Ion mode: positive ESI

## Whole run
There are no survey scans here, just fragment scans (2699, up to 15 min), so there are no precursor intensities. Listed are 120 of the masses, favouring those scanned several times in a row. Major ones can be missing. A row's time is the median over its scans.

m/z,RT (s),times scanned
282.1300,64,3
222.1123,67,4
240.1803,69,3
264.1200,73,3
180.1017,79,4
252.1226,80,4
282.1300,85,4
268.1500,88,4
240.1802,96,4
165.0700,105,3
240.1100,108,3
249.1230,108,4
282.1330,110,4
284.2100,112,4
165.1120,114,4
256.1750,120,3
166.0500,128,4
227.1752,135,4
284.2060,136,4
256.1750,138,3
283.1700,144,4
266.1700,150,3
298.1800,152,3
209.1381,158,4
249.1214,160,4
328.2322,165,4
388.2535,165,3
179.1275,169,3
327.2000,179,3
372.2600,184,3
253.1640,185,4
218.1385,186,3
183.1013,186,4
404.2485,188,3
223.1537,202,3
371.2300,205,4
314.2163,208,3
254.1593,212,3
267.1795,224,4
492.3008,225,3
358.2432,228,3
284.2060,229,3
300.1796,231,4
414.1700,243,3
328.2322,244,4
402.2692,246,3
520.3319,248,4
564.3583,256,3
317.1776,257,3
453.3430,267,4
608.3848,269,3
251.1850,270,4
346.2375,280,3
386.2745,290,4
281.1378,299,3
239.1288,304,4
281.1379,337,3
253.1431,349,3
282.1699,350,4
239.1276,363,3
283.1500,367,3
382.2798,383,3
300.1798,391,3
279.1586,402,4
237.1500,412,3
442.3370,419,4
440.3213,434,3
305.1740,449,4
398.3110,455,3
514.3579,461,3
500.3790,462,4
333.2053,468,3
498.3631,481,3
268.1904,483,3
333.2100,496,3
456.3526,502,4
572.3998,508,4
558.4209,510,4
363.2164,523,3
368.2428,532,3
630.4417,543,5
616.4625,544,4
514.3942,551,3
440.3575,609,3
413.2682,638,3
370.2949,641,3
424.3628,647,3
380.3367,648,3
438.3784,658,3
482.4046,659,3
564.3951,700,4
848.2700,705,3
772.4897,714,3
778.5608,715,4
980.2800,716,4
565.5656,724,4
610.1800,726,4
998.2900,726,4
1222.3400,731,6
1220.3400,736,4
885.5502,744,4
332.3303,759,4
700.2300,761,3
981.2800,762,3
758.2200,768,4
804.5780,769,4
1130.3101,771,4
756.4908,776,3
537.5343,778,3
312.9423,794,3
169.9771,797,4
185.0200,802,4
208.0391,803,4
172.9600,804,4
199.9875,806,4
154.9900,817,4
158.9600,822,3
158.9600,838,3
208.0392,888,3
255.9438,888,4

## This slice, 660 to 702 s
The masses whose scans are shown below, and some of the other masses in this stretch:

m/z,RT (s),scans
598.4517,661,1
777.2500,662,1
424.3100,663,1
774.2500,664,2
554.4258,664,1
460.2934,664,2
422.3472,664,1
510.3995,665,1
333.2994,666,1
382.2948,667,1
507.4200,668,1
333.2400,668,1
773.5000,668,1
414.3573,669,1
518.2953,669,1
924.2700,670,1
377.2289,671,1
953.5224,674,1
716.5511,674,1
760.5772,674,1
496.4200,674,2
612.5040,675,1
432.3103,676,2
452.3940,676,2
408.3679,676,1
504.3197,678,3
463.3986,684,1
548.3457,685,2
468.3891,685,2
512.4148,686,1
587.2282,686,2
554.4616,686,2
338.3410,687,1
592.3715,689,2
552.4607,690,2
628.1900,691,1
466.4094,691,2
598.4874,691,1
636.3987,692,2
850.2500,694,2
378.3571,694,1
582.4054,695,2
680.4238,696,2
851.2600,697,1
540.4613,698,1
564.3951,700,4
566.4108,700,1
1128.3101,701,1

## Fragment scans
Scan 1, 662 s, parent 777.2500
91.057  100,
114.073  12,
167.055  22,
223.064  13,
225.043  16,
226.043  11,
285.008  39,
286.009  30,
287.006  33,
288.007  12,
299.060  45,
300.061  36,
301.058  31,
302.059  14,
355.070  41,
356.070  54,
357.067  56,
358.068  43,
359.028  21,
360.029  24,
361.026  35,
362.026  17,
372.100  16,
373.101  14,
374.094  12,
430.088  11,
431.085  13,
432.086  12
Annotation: Formula: undetermined. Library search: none.

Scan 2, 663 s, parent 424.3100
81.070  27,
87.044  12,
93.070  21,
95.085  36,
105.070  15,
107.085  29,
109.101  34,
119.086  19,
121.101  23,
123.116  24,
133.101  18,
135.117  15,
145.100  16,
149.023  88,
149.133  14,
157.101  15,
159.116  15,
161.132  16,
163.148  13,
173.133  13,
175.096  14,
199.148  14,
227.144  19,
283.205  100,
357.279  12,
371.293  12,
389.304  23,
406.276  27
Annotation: Small ions: 173.133 C13H17+, 163.148 C12H19+, 161.132 C12H17+, 157.101 C12H13+, 149.133 C11H17+, 135.117 C10H15+, 123.116 C9H15+, 119.086 C9H11+, 109.101 C8H13+, 107.085 C8H11+, 105.070 C8H9+, 95.085 C7H11+, 93.070 C7H9+, 87.044 C4H7O2+, 81.070 C6H9+. Formula: undetermined. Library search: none.

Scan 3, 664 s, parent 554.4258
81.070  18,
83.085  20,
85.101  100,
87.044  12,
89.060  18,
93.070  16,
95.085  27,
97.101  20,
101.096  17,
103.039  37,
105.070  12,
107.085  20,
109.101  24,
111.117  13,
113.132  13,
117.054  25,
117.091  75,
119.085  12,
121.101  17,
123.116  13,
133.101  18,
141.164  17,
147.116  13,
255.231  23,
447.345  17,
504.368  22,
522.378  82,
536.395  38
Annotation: Likely formula C28H56O9 ([M+NH4]+, ion C28H60NO9+). Estimated probability 0.81.
Peak assignments: 81.070 C6H9+; 83.085 C6H11+; 85.101 C6H13+; 87.044 C4H7O2+; 89.060 C4H9O2+; 93.070 C7H9+; 95.085 C7H11+; 97.101 C7H13+; 101.096 C6H13O+; 103.039 C4H7O3+; 105.070 C8H9+; 107.085 C8H11+; 109.101 C8H13+; 111.117 C8H15+; 113.132 C8H17+; 117.054 C5H9O3+; 117.091 C6H13O2+; 119.085 C9H11+; 123.116 C9H15+; 141.164 C10H21+; 147.116 C11H15+; 255.231 C16H31O2+

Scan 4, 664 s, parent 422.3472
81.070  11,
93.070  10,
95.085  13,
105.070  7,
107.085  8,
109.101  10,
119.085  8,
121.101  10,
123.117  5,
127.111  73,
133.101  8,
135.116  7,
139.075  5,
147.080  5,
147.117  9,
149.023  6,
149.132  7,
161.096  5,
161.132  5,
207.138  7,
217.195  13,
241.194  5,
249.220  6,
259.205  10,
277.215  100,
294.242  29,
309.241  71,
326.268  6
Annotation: Likely formula C22H44O6 ([M+NH4]+, ion C22H48NO6+). A better scan would help confirm this. Estimated probability 0.73.
Structure candidates for C22H44O6 [M+NH4]+, most likely first: 0.17 2-[2-[2-(2-dodecoxyethoxy)ethoxy]ethoxy]ethyl acetate, CCCCCCCCCCCCOCCOCCOCCOCCOC(C)=O; 0.10 methyl 3-[2-[2-(2-dodecoxyethoxy)ethoxy]ethoxy]propanoate, CCCCCCCCCCCCOCCOCCOCCOCCC(=O)OC; 0.73 something else
Peak assignments: 81.070 C6H9+; 93.070 C7H9+; 95.085 C7H11+; 105.070 C8H9+; 107.085 C8H11+; 109.101 C8H13+; 119.085 C9H11+; 123.117 C9H15+; 127.111 C8H15O+; 135.116 C10H15+; 139.075 C8H11O2+; 147.080 C10H11O+; 147.117 C11H15+; 149.132 C11H17+; 161.096 C11H13O+; 161.132 C12H17+; 207.138 C13H19O2+; 217.195 C16H25+; 309.241 C19H33O3+; 326.268 C19H36NO3+

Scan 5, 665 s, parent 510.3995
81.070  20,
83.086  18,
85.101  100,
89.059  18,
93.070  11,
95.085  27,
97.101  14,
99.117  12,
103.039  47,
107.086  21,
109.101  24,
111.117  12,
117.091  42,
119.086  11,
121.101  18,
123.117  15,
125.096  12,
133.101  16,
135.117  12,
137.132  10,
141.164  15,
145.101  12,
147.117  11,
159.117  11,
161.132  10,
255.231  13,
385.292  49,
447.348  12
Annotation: Small ions: 161.132 C12H17+, 147.117 C11H15+, 141.164 C10H21+, 137.132 C10H17+, 135.117 C10H15+, 125.096 C8H13O+, 123.117 C9H15+, 119.086 C9H11+, 117.091 C6H13O2+, 111.117 C8H15+, 109.101 C8H13+, 107.086 C8H11+, 103.039 C4H7O3+, 99.117 C7H15+, 97.101 C7H13+, 95.085 C7H11+, 93.070 C7H9+, 89.059 C4H9O2+, 85.101 C6H13+, 83.086 C6H11+, 81.070 C6H9+. Formula: undetermined. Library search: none.

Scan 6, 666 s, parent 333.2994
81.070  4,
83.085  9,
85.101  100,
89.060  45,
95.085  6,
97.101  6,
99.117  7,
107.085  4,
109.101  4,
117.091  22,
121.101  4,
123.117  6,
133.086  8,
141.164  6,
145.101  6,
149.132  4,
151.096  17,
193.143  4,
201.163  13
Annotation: Likely formula C19H40O4 ([M+H]+, ion C19H41O4+). Estimated probability 0.95.
Structure candidates for C19H40O4 [M+H]+, most likely first: 0.26 1-[1-(1-decoxypropan-2-yloxy)propan-2-yloxy]propan-2-ol, CCCCCCCCCCOCC(C)OCC(C)OCC(C)O; 0.11 2-[2-(2-tridecoxyethoxy)ethoxy]ethanol, CCCCCCCCCCCCCOCCOCCOCCO; 0.03 CC(CO)OCC(C)OCC(C)OC(C)(C)C(C)CC(C)(C)C; 0.60 something else
Peak assignments: 81.070 C6H9+; 83.085 C6H11+; 85.101 C6H13+; 95.085 C7H11+; 97.101 C7H13+; 99.117 C7H15+; 107.085 C8H11+; 109.101 C8H13+; 117.091 C6H13O2+; 123.117 C9H15+; 141.164 C10H21+ loss of C9H20O4; 149.132 C11H17+; 151.096 C6H15O4+ loss of C13H26; 193.143 C9H21O4+ loss of C10H20

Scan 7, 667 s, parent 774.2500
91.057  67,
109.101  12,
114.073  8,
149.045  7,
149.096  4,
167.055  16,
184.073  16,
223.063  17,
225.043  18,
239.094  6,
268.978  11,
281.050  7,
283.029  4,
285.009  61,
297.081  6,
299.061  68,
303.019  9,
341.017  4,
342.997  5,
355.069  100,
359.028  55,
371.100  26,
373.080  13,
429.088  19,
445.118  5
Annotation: Reads as siloxane background ion. Estimated probability 0.95.

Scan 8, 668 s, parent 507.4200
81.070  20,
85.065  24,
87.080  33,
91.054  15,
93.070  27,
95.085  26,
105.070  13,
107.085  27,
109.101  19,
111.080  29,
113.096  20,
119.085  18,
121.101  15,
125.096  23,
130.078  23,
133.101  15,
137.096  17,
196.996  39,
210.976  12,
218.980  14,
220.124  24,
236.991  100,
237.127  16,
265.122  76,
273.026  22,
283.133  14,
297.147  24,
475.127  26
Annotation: Small ions: 137.096 C9H13O+, 125.096 C8H13O+, 119.085 C9H11+, 113.096 C7H13O+, 111.080 C7H11O+, 109.101 C8H13+, 107.085 C8H11+, 105.070 C8H9+, 95.085 C7H11+, 93.070 C7H9+, 91.054 C7H7+, 87.080 C5H11O+, 85.065 C5H9O+, 81.070 C6H9+. Formula: undetermined. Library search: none.

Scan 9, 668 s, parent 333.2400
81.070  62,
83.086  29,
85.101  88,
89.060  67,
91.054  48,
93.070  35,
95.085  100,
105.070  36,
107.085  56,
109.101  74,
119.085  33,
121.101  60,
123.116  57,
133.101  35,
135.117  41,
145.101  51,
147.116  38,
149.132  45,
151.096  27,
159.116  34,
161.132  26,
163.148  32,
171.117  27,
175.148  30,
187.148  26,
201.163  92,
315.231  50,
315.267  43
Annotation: Best ion formula, uncertain: C21H33O3+. Estimated probability 0.75.
Peak assignments: 81.070 C6H9+; 83.086 C6H11+; 85.101 C6H13+; 91.054 C7H7+; 93.070 C7H9+; 95.085 C7H11+; 105.070 C8H9+; 107.085 C8H11+; 109.101 C8H13+; 119.085 C9H11+; 123.116 C9H15+; 135.117 C10H15+ loss of C11H18O3; 147.116 C11H15+ loss of C10H18O3; 149.132 C11H17+ loss of C10H16O3; 161.132 C12H17+ loss of C9H16O3; 163.148 C12H19+ loss of C9H14O3; 171.117 C13H15+ loss of C8H18O3; 175.148 C13H19+ loss of C8H14O3; 187.148 C14H19+ loss of C7H14O3; 201.163 C15H21+ loss of C6H12O3; 315.231 C21H31O2+ loss of H2O

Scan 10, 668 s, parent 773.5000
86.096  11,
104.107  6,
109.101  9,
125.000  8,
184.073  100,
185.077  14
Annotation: Small ions: 109.101 C8H13+, 104.107 C5H14NO+, 86.096 C5H12N+. Formula: undetermined. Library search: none.

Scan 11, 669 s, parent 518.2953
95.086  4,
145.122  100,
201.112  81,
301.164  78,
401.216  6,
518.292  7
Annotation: Best ion formula, uncertain: C25H44NO10+. Estimated probability 0.65.
Structure candidates for C25H40O10 [M+NH4]+, most likely first: 0.16 CC(C)C1OC(=O)C(C(C)C)OC(=O)C(C(C)C)OC(=O)C(C(C)C)OC(=O)C(C(C)C)OC1=O (in silico); 0.84 something else
Peak assignments: 95.086 C7H11+; 145.122 C8H17O2+; 201.112 C10H17O4+; 301.164 C15H25O6+; 401.216 C20H33O8+ loss of C5H11NO2; 518.292 C25H44NO10+ precursor

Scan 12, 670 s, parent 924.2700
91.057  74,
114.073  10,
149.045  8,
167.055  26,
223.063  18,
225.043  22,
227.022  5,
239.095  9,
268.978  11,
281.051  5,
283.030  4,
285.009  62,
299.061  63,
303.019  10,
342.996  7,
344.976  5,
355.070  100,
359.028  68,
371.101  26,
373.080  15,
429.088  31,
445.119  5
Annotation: Reads as siloxane background ion. Estimated probability 0.95.

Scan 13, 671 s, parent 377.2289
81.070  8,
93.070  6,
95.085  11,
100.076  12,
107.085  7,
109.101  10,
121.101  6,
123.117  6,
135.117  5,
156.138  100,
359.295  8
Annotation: Best ion formula, uncertain: C20H34NaO5+. Another ion of the same compound would help confirm this. Much of the strong signal is not assigned to this ion.

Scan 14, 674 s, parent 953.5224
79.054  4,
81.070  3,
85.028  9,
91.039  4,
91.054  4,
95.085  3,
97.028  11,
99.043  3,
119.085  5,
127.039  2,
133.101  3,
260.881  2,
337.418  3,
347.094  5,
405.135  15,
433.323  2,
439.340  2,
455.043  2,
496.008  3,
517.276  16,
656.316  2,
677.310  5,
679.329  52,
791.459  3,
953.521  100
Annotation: Small ions: 119.085 C9H11+, 99.043 C5H7O2+, 97.028 C5H5O2+, 95.085 C7H11+, 91.054 C7H7+, 91.039 C3H7O3+, 85.028 C4H5O2+, 81.070 C6H9+, 79.054 C6H7+. Formula: undetermined. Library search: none.

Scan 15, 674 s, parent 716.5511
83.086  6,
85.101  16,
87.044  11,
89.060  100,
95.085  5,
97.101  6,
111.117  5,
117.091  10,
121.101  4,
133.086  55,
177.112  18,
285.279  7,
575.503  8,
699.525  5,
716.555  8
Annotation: Tentatively CCCCCCCCCCCCCCOCCOCCOCCOCCOCCOCCOCCOCCOCCOCCOCCO or a related isomer (C36H74O12, [M+NH4]+). Estimated probability 0.69.
Peak assignments: 83.086 C6H11+; 85.101 C6H13+; 87.044 C4H7O2+; 89.060 C4H9O2+; 95.085 C7H11+; 97.101 C7H13+; 111.117 C8H15+; 117.091 C6H13O2+; 177.112 C8H17O4+; 285.279 C18H37O2+; 699.525 C36H75O12+ loss of NH3; 716.555 C36H78NO12+ precursor

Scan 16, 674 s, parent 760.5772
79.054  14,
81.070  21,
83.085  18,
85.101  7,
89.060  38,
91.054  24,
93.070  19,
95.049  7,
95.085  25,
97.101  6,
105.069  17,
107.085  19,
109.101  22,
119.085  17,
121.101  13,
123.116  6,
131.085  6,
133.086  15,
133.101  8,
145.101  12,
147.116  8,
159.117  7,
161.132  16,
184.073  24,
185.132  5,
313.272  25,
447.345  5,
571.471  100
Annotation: Likely formula C38H78O13 ([M+NH4]+, ion C38H82NO13+). A better scan would help confirm this. Estimated probability 0.88.
Peak assignments: 79.054 C6H7+; 81.070 C6H9+; 83.085 C6H11+; 85.101 C6H13+; 89.060 C4H9O2+; 91.054 C7H7+; 93.070 C7H9+; 95.049 C6H7O+; 95.085 C7H11+; 97.101 C7H13+; 105.069 C8H9+; 107.085 C8H11+; 109.101 C8H13+; 119.085 C9H11+; 123.116 C9H15+; 131.085 C10H11+; 147.116 C11H15+; 161.132 C12H17+; 185.132 C14H17+

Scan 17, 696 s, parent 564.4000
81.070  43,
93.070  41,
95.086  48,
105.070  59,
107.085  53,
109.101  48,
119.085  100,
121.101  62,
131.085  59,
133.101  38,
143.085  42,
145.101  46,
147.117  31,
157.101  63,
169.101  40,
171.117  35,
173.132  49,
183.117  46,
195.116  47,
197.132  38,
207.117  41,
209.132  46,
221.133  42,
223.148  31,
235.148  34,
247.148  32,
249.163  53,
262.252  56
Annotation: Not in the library, but it fragments like LPC 21:0 offset by -2.0157 = -H2. 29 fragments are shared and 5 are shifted. So [M+H]+ of C29H58NO7P. The formula is firmer than the structure.
Peak assignments: 105.070 C8H9+; 107.085 C8H11+; 119.085 C9H11+; 131.085 C10H11+; 143.085 C11H11+; 157.101 C12H13+; 169.101 C13H13+; 171.117 C13H15+; 173.132 C13H17+; 183.117 C14H15+; 195.116 C15H15+; 197.132 C15H17+; 207.117 C16H15+; 209.132 C16H17+; 223.148 C17H19+; 235.148 C18H19+; 247.148 C19H19+; 249.163 C19H21+

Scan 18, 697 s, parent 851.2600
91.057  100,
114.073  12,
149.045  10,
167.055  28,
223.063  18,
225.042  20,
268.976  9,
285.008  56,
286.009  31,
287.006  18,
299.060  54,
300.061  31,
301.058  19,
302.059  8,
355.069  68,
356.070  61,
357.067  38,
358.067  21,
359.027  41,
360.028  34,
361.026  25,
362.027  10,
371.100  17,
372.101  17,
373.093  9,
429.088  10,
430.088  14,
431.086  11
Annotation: Reads as siloxane background ion. Estimated probability 0.95.

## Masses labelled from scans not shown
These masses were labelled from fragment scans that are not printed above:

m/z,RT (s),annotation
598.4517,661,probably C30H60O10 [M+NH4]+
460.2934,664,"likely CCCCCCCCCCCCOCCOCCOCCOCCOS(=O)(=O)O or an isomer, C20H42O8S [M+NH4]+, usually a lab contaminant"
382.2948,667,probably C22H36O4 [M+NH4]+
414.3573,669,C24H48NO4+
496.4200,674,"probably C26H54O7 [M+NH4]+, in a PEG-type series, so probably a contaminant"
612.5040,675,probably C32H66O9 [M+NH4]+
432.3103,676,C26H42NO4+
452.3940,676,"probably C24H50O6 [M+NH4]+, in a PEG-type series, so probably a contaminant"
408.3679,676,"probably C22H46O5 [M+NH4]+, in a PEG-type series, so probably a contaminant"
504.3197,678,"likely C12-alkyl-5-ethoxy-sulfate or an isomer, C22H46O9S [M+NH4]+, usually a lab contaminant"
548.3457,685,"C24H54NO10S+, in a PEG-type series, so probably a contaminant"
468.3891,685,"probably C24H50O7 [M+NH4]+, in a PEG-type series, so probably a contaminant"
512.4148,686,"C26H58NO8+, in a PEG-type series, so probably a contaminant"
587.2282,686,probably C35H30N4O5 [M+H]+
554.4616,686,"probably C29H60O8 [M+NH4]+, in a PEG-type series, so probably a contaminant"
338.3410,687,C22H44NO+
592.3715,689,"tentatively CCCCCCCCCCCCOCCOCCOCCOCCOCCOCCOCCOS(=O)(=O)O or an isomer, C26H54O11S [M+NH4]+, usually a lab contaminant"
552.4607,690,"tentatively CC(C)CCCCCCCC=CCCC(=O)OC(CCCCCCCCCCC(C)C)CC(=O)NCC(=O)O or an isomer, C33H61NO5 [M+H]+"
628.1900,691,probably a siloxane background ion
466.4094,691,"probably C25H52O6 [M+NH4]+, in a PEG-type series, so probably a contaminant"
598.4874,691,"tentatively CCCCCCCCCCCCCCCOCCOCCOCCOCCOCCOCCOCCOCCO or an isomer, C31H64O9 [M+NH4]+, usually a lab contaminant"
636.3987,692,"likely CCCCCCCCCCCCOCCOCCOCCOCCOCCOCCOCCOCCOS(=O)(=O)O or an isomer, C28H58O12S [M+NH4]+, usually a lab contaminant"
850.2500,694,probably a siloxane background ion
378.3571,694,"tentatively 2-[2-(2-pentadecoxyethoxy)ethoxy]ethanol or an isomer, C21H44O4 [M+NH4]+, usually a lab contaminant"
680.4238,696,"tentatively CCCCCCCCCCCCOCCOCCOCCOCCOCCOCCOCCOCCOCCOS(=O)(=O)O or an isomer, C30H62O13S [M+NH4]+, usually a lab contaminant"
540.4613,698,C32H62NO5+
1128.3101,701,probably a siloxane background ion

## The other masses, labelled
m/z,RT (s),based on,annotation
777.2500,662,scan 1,unlabelled
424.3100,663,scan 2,unlabelled
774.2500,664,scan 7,probably a siloxane background ion
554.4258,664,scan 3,probably C28H56O9 [M+NH4]+
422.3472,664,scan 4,probably C22H44O6 [M+NH4]+
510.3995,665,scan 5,unlabelled
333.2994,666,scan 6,probably C19H40O4 [M+H]+
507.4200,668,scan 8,unlabelled
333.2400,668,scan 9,tentatively C21H33O3+
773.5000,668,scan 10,unlabelled
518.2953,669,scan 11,tentatively C25H44NO10+
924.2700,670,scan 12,probably a siloxane background ion
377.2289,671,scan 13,tentatively C20H34NaO5+ (the spectrum may be mixed)
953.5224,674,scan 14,unlabelled
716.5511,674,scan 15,"tentatively CCCCCCCCCCCCCCOCCOCCOCCOCCOCCOCCOCCOCCOCCOCCOCCO or an isomer, C36H74O12 [M+NH4]+, usually a lab contaminant"
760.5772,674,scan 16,"probably C38H78O13 [M+NH4]+, in a PEG-type series, so probably a contaminant"
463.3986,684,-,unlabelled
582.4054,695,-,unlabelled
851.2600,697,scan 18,probably a siloxane background ion
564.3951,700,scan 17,probably C29H58NO7P [M+H]+
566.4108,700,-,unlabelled